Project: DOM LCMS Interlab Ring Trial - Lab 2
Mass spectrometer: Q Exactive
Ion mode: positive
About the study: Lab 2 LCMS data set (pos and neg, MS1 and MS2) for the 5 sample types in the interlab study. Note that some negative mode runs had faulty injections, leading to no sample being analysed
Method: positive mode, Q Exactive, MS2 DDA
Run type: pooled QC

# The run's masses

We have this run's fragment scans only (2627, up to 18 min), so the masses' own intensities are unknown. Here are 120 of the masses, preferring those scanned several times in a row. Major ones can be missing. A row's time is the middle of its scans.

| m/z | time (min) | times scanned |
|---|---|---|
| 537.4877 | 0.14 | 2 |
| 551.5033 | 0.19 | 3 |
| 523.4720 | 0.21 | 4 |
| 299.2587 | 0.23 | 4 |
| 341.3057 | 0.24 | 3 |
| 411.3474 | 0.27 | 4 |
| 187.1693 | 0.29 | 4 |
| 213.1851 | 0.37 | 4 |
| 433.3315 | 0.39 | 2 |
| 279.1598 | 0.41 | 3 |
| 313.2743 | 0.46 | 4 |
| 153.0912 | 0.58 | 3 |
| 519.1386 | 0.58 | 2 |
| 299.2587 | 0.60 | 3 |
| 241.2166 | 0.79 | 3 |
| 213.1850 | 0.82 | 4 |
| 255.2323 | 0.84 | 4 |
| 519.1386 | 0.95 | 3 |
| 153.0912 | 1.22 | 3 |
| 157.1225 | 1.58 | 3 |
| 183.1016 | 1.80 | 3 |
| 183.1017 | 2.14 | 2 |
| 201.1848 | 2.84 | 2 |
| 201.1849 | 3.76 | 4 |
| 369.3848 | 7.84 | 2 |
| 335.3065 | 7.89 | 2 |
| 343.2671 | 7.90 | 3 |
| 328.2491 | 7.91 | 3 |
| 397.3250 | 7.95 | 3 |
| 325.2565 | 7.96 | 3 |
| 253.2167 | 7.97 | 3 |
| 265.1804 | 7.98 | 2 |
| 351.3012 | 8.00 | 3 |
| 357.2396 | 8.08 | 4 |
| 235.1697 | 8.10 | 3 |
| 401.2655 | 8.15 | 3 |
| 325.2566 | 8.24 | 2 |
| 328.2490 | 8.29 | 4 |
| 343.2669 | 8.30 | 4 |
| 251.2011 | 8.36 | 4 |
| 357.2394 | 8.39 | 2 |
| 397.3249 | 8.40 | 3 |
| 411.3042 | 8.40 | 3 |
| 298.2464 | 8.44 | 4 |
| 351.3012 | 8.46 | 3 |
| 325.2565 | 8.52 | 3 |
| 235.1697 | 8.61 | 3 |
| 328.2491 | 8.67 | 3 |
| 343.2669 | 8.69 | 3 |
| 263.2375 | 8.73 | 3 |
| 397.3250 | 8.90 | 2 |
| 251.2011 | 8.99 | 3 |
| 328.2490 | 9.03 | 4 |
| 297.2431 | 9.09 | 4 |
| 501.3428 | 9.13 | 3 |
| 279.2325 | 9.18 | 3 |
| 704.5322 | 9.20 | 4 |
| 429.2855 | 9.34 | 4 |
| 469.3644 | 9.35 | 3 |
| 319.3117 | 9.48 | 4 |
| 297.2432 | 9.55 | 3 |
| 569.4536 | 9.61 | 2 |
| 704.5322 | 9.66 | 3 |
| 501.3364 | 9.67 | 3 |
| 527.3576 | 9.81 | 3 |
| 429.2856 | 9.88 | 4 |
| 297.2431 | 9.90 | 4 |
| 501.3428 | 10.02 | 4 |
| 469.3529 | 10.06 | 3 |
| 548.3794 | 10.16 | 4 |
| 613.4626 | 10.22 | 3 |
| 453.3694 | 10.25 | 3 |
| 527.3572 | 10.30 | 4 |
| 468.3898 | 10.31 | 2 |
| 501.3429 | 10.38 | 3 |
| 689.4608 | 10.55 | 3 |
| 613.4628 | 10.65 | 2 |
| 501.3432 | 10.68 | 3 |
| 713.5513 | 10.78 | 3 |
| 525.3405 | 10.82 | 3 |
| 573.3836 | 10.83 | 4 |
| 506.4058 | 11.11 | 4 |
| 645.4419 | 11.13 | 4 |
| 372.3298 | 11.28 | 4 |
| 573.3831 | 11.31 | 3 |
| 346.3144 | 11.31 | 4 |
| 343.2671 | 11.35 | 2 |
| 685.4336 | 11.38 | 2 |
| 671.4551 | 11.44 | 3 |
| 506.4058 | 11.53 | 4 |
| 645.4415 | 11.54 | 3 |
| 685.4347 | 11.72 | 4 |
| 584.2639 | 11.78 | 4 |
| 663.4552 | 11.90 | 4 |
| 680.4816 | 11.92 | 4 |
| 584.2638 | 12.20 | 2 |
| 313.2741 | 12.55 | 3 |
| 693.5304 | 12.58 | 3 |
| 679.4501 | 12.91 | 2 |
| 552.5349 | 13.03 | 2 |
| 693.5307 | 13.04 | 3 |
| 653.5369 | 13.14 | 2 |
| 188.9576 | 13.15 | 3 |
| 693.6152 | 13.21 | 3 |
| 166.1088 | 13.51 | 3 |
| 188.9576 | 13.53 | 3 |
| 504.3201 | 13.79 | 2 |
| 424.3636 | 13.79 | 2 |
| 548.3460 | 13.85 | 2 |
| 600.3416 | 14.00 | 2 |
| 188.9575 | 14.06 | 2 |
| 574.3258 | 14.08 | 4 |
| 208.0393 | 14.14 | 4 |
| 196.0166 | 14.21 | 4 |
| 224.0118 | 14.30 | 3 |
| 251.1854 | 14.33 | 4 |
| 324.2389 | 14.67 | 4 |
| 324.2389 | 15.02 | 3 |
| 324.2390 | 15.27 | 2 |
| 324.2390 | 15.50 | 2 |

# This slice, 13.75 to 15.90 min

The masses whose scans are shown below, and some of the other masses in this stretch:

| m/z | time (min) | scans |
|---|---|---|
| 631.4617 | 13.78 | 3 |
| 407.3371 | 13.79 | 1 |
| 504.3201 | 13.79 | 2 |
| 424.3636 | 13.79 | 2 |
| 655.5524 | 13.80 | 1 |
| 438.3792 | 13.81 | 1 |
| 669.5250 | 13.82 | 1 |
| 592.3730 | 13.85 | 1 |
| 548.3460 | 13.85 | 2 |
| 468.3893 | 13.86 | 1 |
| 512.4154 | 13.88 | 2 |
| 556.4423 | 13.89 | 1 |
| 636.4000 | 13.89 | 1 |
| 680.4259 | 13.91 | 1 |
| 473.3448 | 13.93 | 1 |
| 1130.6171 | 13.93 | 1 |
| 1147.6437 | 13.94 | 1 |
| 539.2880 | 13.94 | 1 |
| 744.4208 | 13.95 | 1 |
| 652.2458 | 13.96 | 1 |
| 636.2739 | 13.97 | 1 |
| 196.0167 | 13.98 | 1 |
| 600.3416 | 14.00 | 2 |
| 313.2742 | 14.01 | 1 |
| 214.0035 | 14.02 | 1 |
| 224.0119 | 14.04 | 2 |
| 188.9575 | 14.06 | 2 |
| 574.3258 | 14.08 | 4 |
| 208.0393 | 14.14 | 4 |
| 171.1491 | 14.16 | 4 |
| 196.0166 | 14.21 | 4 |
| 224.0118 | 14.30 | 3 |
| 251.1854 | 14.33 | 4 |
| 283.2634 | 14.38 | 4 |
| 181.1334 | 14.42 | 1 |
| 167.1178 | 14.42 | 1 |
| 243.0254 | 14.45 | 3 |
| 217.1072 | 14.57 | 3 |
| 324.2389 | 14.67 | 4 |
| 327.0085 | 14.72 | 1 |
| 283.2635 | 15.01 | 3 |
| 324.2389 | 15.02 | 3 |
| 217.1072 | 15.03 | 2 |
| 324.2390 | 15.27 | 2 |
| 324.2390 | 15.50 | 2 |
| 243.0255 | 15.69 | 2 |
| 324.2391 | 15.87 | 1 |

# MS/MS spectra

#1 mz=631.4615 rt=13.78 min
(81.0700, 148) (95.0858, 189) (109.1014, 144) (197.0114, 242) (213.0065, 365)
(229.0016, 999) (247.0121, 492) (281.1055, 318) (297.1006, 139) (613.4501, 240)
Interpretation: Neutral losses: H2O to 613.4501. By mass alone: 109.1014 C8H13+, 95.0858 C7H11+, 81.0700 C6H9+.

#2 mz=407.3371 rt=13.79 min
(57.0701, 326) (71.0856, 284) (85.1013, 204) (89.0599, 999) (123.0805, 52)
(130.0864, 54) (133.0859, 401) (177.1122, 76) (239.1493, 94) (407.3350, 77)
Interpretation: Composition C22H47O6+; not identified further. Class: Organooxygen compounds.
Assigned peaks:
- 407.3350 C22H47O6+ (precursor)
- 239.1493 C10H23O6+
- 85.1013 C6H13+
- 71.0856 C5H11+
- 57.0701 C4H9+

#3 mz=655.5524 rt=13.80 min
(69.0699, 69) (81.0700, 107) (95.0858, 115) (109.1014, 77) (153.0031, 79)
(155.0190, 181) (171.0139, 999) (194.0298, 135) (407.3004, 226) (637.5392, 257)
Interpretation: By mass alone: 109.1014 C8H13+, 95.0858 C7H11+, 81.0700 C6H9+, 69.0699 C5H9+.

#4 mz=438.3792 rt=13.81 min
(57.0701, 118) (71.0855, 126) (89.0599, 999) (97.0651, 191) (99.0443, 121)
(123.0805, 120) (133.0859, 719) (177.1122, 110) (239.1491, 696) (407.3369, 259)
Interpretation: Ion C23H52NO6+, likely [M+NH4]+ of C23H48O6; structure open. Class: Organooxygen compounds. A better scan would help confirm this.
Ranked candidates for C23H48O6 [M+NH4]+:
- 0.19 2-[2-[2-[2-(2-tridecoxyethoxy)ethoxy]ethoxy]ethoxy]ethanol, CCCCCCCCCCCCCOCCOCCOCCOCCOCCO
- 0.05 CCCCCCCCCCCC(C)OCCOCCOCCOCCOCCO (in silico)
- 0.76 something else
Assigned peaks:
- 407.3369 C22H47O6+ loss of CH5N
- 239.1491 C10H23O6+
- 99.0443 C5H7O2+
- 97.0651 C6H9O+
- 71.0855 C5H11+
- 57.0701 C4H9+

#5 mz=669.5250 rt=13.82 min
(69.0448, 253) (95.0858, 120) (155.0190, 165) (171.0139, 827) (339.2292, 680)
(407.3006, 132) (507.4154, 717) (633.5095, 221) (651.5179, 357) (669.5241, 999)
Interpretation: By mass alone: 95.0858 C7H11+, 69.0448 C3H5N2+.

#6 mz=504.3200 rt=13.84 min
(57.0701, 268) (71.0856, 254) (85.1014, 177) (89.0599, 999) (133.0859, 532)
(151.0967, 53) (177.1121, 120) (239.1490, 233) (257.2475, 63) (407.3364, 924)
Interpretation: [M+NH4]+ of C22H46O9S; probably C12-alkyl-5-ethoxy-sulfate, CCCCCCCCCCCCOCCOCCOCCOCCOCCOS(=O)(=O)O or a near isomer. Class: Organic sulfuric acids and derivatives.
Assigned peaks:
- 407.3364 C22H47O6+ loss of H3NO3S
- 257.2475 C16H33O2+
- 239.1490 C10H23O6+
- 177.1121 C8H17O4+
- 151.0967 C6H15O4+
- 133.0859 C6H13O3+
- 89.0599 C4H9O2+
- 85.1014 C6H13+
- 71.0856 C5H11+
- 57.0701 C4H9+

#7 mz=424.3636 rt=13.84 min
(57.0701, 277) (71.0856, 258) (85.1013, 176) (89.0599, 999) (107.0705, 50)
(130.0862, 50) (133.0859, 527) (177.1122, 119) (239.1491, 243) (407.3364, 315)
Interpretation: [M+NH4]+ of C22H46O6; probably Laureth-5, CCCCCCCCCCCCOCCOCCOCCOCCOCCO or a near isomer. Class: Organooxygen compounds.
Assigned peaks:
- 407.3364 C22H47O6+ loss of NH3
- 239.1491 C10H23O6+
- 107.0705 C4H11O3+
- 85.1013 C6H13+
- 71.0856 C5H11+
- 57.0701 C4H9+

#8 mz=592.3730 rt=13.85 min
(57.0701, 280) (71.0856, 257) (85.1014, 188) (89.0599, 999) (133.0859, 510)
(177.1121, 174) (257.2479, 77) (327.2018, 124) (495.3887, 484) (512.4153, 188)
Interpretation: Tentatively CCCCCCCCCCCCOCCOCCOCCOCCOCCOCCOCCOS(=O)(=O)O or a related isomer (C26H54O11S, [M+NH4]+). Class: Organic sulfuric acids and derivatives.
Assigned peaks:
- 495.3887 C26H55O8+ loss of H3NO3S
- 327.2018 C14H31O8+
- 257.2479 C16H33O2+
- 177.1121 C8H17O4+
- 133.0859 C6H13O3+
- 89.0599 C4H9O2+
- 85.1014 C6H13+
- 71.0856 C5H11+
- 57.0701 C4H9+

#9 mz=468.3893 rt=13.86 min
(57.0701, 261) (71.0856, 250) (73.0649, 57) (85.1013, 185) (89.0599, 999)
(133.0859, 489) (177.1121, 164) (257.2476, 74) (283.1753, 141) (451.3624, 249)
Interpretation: Tentatively Hexaethylene glycol monododecyl ether, CCCCCCCCCCCCOCCOCCOCCOCCOCCOCCO or a related isomer (C24H50O7, [M+NH4]+). Class: Organooxygen compounds.
Ranked candidates for C24H50O7 [M+NH4]+:
- 0.35 Hexaethylene glycol monododecyl ether, CCCCCCCCCCCCOCCOCCOCCOCCOCCOCCO
- 0.65 something else
Assigned peaks:
- 283.1753 C12H27O7+
- 257.2476 C16H33O2+
- 85.1013 C6H13+
- 73.0649 C4H9O+
- 71.0856 C5H11+
- 57.0701 C4H9+

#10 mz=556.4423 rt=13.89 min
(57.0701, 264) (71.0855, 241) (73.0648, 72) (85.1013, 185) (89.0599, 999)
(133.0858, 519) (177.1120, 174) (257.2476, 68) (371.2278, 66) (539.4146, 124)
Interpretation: Composition C28H62NO9+; not identified further. Class: Organooxygen compounds.
Assigned peaks:
- 371.2278 C16H35O9+
- 257.2476 C16H33O2+
- 177.1120 C8H17O4+
- 133.0858 C6H13O3+
- 89.0599 C4H9O2+
- 85.1013 C6H13+
- 73.0648 C4H9O+
- 71.0855 C5H11+
- 57.0701 C4H9+

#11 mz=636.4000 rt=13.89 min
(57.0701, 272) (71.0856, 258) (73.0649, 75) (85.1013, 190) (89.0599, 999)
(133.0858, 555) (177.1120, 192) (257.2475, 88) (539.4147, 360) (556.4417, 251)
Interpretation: Ion C28H62NO12S+, likely [M+NH4]+ of C28H58O12S; structure open. Class: Organic sulfuric acids and derivatives.
Ranked candidates for C28H58O12S [M+NH4]+:
- 0.50 CCCCCCCCCCCCOCCOCCOCCOCCOCCOCCOCCOCCOS(=O)(=O)O
- 0.50 something else
Assigned peaks:
- 257.2475 C16H33O2+
- 177.1120 C8H17O4+
- 133.0858 C6H13O3+
- 89.0599 C4H9O2+
- 85.1013 C6H13+
- 73.0649 C4H9O+
- 71.0856 C5H11+
- 57.0701 C4H9+

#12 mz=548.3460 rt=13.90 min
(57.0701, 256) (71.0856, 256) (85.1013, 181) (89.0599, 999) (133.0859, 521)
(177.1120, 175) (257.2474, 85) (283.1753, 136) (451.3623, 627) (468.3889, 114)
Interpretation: Tentatively CCCCCCCCCCCCOCCOCCOCCOCCOCCOCCOS(=O)(=O)O or a related isomer (C24H50O10S, [M+NH4]+). Class: Organic sulfuric acids and derivatives.
Assigned peaks:
- 283.1753 C12H27O7+
- 257.2474 C16H33O2+
- 177.1120 C8H17O4+
- 133.0859 C6H13O3+
- 89.0599 C4H9O2+
- 85.1013 C6H13+
- 71.0856 C5H11+
- 57.0701 C4H9+

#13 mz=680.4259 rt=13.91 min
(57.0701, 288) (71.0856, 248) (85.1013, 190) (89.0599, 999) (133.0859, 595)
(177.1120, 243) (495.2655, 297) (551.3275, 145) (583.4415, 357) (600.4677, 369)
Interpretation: Tentatively CCCCCCCCCCCCOCCOCCOCCOCCOCCOCCOCCOCCOCCOS(=O)(=O)O or a related isomer (C30H62O13S, [M+NH4]+). Class: Organic sulfuric acids and derivatives.
Assigned peaks:
- 583.4415 C30H63O10+ loss of H3NO3S
- 551.3275 C27H51O9S+
- 177.1120 C8H17O4+
- 133.0859 C6H13O3+
- 89.0599 C4H9O2+
- 85.1013 C6H13+
- 71.0856 C5H11+
- 57.0701 C4H9+

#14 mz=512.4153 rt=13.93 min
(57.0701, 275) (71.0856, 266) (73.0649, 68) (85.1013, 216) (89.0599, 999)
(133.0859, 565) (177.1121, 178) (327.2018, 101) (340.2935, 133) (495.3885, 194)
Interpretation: Tentatively Dodecylheptaglycol, CCCCCCCCCCCCOCCOCCOCCOCCOCCOCCOCCO or a related isomer (C26H54O8, [M+NH4]+). Class: Organooxygen compounds.
Ranked candidates for C26H54O8 [M+NH4]+:
- 0.32 Dodecylheptaglycol, CCCCCCCCCCCCOCCOCCOCCOCCOCCOCCOCCO
- 0.68 something else
Assigned peaks:
- 327.2018 C14H31O8+
- 177.1121 C8H17O4+
- 133.0859 C6H13O3+
- 89.0599 C4H9O2+
- 85.1013 C6H13+
- 73.0649 C4H9O+
- 71.0856 C5H11+
- 57.0701 C4H9+

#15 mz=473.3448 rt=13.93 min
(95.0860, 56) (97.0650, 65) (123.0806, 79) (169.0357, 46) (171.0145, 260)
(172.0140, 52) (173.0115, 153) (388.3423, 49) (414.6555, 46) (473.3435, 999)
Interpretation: Appears at about the same time as scan 9, and the two masses fit one molecule, C24H50O7, as [M+NH4]+ there and [M+Na]+ here. The ion is then C24H50NaO7+.

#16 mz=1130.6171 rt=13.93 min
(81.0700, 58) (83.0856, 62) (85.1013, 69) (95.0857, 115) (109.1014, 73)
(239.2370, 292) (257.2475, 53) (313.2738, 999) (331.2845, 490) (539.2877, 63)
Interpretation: A weak lead: SQMG 16:0, C25H48O11S, [2M+NH4]+. This ion alone may not settle the call.
Assigned peaks:
- 331.2845 C19H39O4+
- 313.2738 C19H37O3+
- 257.2475 C16H33O2+
- 239.2370 C16H31O+
- 109.1014 C8H13+
- 95.0857 C7H11+
- 85.1013 C6H13+
- 83.0856 C6H11+
- 81.0700 C6H9+

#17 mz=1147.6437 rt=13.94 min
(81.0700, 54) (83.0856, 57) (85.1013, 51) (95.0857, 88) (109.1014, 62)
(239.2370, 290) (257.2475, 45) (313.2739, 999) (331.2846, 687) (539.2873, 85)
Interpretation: By mass alone: 109.1014 C8H13+, 95.0857 C7H11+, 85.1013 C6H13+, 83.0856 C6H11+, 81.0700 C6H9+.

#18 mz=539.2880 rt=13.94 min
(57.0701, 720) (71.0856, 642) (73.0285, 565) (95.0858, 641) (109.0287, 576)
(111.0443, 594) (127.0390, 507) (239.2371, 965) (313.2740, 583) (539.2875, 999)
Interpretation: Appears at about the same time as scan 16, and the two masses fit one molecule, C25H48O11S, as [2M+NH4]+ there and [M+H-H2O]+ here. From this scan alone: By mass alone: 127.0390 C6H7O3+, 111.0443 C6H7O2+, 109.0287 C6H5O2+, 95.0858 C7H11+, 73.0285 C3H5O2+, 71.0856 C5H11+, 57.0701 C4H9+.

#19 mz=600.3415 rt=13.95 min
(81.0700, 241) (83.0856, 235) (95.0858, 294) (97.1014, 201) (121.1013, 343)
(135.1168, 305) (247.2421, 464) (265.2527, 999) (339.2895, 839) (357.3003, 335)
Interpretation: A weak lead: SQMG 18:1, C27H50O11S, [M+NH4]+.
Assigned peaks:
- 357.3003 C21H41O4+
- 339.2895 C21H39O3+
- 265.2527 C18H33O+
- 247.2421 C18H31+
- 135.1168 C10H15+
- 97.1014 C7H13+
- 95.0858 C7H11+
- 83.0856 C6H11+
- 81.0700 C6H9+

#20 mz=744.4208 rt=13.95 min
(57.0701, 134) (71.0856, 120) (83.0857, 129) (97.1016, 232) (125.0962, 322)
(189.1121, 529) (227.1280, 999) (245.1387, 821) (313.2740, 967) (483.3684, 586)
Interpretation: A weak lead: SQDG 25:1;O2, C34H62O14S, [M+NH4]+.
Assigned peaks:
- 483.3684 C28H51O6+
- 313.2740 C19H37O3+
- 245.1387 C12H21O5+
- 227.1280 C12H19O4+
- 189.1121 C9H17O4+
- 125.0962 C8H13O+
- 97.1016 C7H13+
- 83.0857 C6H11+
- 71.0856 C5H11+
- 57.0701 C4H9+

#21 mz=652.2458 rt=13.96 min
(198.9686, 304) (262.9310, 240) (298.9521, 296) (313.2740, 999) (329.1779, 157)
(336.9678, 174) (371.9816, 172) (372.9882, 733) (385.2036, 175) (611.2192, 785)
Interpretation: No annotation.

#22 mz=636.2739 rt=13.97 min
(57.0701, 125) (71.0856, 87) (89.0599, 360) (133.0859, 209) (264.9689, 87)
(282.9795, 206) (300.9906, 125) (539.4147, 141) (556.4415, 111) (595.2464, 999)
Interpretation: By mass alone: 133.0859 C6H13O3+, 89.0599 C4H9O2+, 71.0856 C5H11+, 57.0701 C4H9+.

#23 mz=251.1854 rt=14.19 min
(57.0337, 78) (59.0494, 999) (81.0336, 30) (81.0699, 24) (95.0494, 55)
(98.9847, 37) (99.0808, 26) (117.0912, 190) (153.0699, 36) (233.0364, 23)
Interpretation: Tentatively Tetrapropylene glycol, CC(O)COC(C)COC(C)COC(C)CO or a related isomer (C12H26O5, [M+H]+). Class: Organooxygen compounds.
Ranked candidates for C12H26O5 [M+H]+:
- 0.32 Tetrapropylene glycol, CC(O)COC(C)COC(C)COC(C)CO
- 0.07 CC(O)COCC(C)OC(C)COCC(C)O
- 0.06 1-[2-[2-(2-hydroxypropoxy)propoxy]propoxy]propan-2-ol, CC(O)COCC(C)OCC(C)OCC(C)O
- 0.04 3-[3-[3-(3-hydroxypropoxy)propoxy]propoxy]propan-1-ol, OCCCOCCCOCCCOCCCO
- 0.51 something else
Assigned peaks:
- 117.0912 C6H13O2+
- 95.0494 C6H7O+
- 59.0494 C3H7O+
- 57.0337 C3H5O+

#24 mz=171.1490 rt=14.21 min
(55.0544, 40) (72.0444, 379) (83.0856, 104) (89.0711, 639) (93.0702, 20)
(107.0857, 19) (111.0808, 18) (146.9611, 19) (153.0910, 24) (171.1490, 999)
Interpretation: Ion C9H19N2O+, likely [M+H]+ of C9H18N2O; structure open.
Ranked candidates for C9H18N2O [M+H]+:
- 0.37 3-Cyclohexyl-1,1-dimethylurea, CN(C)C(=O)NC1CCCCC1
- 0.63 something else
Assigned peaks:
- 171.1490 C9H19N2O+ (precursor)
- 89.0711 C3H9N2O+ loss of C6H10
- 83.0856 C6H11+ loss of C3H8N2O
- 72.0444 C3H6NO+ loss of C6H13N
- 55.0544 C4H7+

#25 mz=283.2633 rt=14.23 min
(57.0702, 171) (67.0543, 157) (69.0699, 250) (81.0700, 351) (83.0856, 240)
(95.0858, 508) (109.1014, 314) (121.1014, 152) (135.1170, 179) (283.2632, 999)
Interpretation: Ion C18H35O2+, likely [M+H]+ of C18H34O2; structure open.
Assigned peaks:
- 283.2632 C18H35O2+ (precursor)
- 135.1170 C10H15+
- 109.1014 C8H13+
- 95.0858 C7H11+
- 83.0856 C6H11+
- 81.0700 C6H9+
- 69.0699 C5H9+
- 67.0543 C5H7+
- 57.0702 C4H9+

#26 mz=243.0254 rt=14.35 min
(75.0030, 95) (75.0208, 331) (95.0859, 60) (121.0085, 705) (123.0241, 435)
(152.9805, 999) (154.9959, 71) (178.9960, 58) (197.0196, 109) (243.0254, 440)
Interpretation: Neutral losses: CH2O2 to 197.0196.

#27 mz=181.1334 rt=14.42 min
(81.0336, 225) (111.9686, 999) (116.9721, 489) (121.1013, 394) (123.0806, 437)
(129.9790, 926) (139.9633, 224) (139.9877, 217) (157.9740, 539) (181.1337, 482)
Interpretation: By mass alone: 81.0336 C5H5O+.

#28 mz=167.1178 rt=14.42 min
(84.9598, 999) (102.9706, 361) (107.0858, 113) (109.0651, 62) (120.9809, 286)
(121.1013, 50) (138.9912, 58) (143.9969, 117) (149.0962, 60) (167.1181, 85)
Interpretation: Best ion formula, uncertain: C9H15N2O+. This spectrum alone may not be enough to confirm it. Much of the strong signal is not assigned to this ion.

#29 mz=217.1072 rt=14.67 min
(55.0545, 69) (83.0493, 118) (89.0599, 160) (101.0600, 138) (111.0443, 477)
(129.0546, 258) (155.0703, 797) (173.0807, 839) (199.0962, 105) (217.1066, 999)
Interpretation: Composition C10H17O5+; not identified further.
Assigned peaks:
- 217.1066 C10H17O5+ (precursor)
- 199.0962 C10H15O4+ loss of H2O
- 173.0807 C8H13O4+ loss of C2H4O
- 155.0703 C8H11O3+ loss of C2H6O2
- 129.0546 C6H9O3+ loss of C4H8O2
- 111.0443 C6H7O2+
- 101.0600 C5H9O2+
- 89.0599 C4H9O2+
- 83.0493 C5H7O+
- 55.0545 C4H7+

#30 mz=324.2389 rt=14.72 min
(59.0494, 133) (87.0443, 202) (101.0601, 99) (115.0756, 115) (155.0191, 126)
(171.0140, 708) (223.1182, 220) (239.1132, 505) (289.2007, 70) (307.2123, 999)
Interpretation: Neutral losses: NH3 to 307.2123. By mass alone: 115.0756 C6H11O2+, 101.0601 C5H9O2+, 87.0443 C4H7O2+, 59.0494 C3H7O+.

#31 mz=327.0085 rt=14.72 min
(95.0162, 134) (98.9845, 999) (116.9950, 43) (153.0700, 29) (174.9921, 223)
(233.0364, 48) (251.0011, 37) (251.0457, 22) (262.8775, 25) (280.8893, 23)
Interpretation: Best ion formula, uncertain: C9H19Cl3O4P+.

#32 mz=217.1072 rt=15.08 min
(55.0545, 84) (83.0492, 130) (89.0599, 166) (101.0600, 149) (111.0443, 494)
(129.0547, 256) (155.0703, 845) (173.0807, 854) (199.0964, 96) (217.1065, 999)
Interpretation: Composition C10H17O5+; not identified further.
Assigned peaks:
- 217.1065 C10H17O5+ (precursor)
- 199.0964 C10H15O4+ loss of H2O
- 173.0807 C8H13O4+ loss of C2H4O
- 155.0703 C8H11O3+ loss of C2H6O2
- 129.0547 C6H9O3+ loss of C4H8O2
- 111.0443 C6H7O2+
- 101.0600 C5H9O2+
- 89.0599 C4H9O2+
- 83.0492 C5H7O+
- 55.0545 C4H7+

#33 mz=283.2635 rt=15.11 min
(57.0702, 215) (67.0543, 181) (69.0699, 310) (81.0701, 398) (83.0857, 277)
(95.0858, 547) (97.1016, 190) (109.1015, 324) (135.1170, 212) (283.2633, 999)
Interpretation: Ion C18H35O2+, likely [M+H]+ of C18H34O2; structure open.
Assigned peaks:
- 283.2633 C18H35O2+ (precursor)
- 135.1170 C10H15+
- 109.1015 C8H13+
- 97.1016 C7H13+
- 95.0858 C7H11+
- 83.0857 C6H11+
- 81.0701 C6H9+
- 69.0699 C5H9+
- 67.0543 C5H7+
- 57.0702 C4H9+

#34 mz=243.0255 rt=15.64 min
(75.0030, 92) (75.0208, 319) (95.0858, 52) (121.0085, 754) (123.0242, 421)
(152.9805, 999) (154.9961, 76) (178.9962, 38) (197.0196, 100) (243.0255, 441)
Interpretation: Neutral losses: CH2O2 to 197.0196.

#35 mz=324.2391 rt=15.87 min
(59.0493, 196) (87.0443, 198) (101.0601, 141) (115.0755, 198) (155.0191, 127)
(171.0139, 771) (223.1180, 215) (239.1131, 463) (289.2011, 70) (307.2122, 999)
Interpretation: Neutral losses: NH3 to 307.2122. By mass alone: 115.0755 C6H11O2+, 101.0601 C5H9O2+, 87.0443 C4H7O2+, 59.0493 C3H7O+.

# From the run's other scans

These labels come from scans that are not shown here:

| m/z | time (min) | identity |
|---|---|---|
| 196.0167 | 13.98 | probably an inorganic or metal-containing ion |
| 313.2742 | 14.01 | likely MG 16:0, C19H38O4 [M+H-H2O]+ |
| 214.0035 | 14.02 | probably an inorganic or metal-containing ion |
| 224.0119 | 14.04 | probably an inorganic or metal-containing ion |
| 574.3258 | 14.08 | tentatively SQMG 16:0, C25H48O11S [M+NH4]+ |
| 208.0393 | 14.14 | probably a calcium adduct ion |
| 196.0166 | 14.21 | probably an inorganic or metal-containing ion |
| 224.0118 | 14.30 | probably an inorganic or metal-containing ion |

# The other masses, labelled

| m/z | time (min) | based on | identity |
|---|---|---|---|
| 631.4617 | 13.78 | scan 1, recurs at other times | unknown (perhaps background, or a peak's tail) |
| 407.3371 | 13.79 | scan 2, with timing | probably [M+H]+ of the molecule that gives 424.3636 (likely Laureth-5 or an isomer), usually a lab contaminant |
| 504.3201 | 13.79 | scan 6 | likely C12-alkyl-5-ethoxy-sulfate or an isomer, C22H46O9S [M+NH4]+, usually a lab contaminant |
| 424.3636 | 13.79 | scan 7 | likely Laureth-5 or an isomer, C22H46O6 [M+NH4]+, usually a lab contaminant |
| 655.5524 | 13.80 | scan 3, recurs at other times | unknown (perhaps background, or a peak's tail) |
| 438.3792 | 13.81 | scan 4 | probably C23H48O6 [M+NH4]+ |
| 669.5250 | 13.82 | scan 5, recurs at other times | unknown (perhaps background, or a peak's tail) |
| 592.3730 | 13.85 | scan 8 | tentatively CCCCCCCCCCCCOCCOCCOCCOCCOCCOCCOCCOS(=O)(=O)O or an isomer, C26H54O11S [M+NH4]+, usually a lab contaminant |
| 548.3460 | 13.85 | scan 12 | tentatively CCCCCCCCCCCCOCCOCCOCCOCCOCCOCCOS(=O)(=O)O or an isomer, C24H50O10S [M+NH4]+, usually a lab contaminant |
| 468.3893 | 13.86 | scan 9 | tentatively Hexaethylene glycol monododecyl ether or an isomer, C24H50O7 [M+NH4]+, usually a lab contaminant |
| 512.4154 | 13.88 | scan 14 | tentatively Dodecylheptaglycol or an isomer, C26H54O8 [M+NH4]+, usually a lab contaminant |
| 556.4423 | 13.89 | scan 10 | C28H62NO9+, in a PEG-type series, so probably a contaminant |
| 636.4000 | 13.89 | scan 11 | probably C28H58O12S [M+NH4]+, in a PEG-type series, so probably a contaminant |
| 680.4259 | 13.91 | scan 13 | tentatively CCCCCCCCCCCCOCCOCCOCCOCCOCCOCCOCCOCCOCCOS(=O)(=O)O or an isomer, C30H62O13S [M+NH4]+, usually a lab contaminant |
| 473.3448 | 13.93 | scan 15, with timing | probably [M+Na]+ of the molecule that gives 468.3893 (tentatively Hexaethylene glycol monododecyl ether or an isomer), usually a lab contaminant |
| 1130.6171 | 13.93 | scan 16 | tentatively SQMG 16:0, C25H48O11S [2M+NH4]+ |
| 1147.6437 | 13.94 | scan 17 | unknown |
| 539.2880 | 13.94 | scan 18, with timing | probably [M+H-H2O]+ of the molecule that gives 1130.6171 (tentatively SQMG 16:0) |
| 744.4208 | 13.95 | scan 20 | tentatively SQDG 25:1;O2, C34H62O14S [M+NH4]+ |
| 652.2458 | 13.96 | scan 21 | unknown |
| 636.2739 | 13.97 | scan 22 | unknown |
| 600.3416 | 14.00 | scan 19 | tentatively SQMG 18:1, C27H50O11S [M+NH4]+ |
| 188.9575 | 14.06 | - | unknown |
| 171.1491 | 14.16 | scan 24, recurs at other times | probably C9H18N2O [M+H]+ (perhaps background, or a peak's tail) |
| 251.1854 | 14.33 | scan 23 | tentatively Tetrapropylene glycol or an isomer, C12H26O5 [M+H]+, usually a lab contaminant |
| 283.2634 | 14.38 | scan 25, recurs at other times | probably C18H34O2 [M+H]+ (perhaps background, or a peak's tail) |
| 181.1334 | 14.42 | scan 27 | unknown |
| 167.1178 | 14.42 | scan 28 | tentatively C9H15N2O+ (the spectrum may be mixed) |
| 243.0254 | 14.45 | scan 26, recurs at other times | unknown (perhaps background, or a peak's tail) |
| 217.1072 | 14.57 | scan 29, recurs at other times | C10H17O5+ (perhaps background, or a peak's tail) |
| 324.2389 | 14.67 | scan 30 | unknown |
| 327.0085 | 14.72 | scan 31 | tentatively C9H19Cl3O4P+ |
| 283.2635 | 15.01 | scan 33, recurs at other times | probably C18H34O2 [M+H]+ (perhaps background, or a peak's tail) |
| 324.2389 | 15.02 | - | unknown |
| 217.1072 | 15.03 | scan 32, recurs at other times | C10H17O5+ (perhaps background, or a peak's tail) |
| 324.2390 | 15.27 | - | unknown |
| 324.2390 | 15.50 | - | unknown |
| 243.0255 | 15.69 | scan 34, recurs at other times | unknown (perhaps background, or a peak's tail) |
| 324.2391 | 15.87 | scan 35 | unknown |

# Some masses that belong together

- At 13.79 min, 2 masses probably come from one molecule, likely Laureth-5 or an isomer (C22H46O6), usually a lab contaminant: 424.3636 [M+NH4]+ and 407.3371 [M+H]+.
- At 13.86 min, 2 masses probably come from one molecule, tentatively Hexaethylene glycol monododecyl ether or an isomer (C24H50O7), usually a lab contaminant: 468.3893 [M+NH4]+ and 473.3448 [M+Na]+.
- At 13.93 min, 2 masses probably come from one molecule, tentatively SQMG 16:0 (C25H48O11S): 1130.6171 [2M+NH4]+ and 539.2880 [M+H-H2O]+.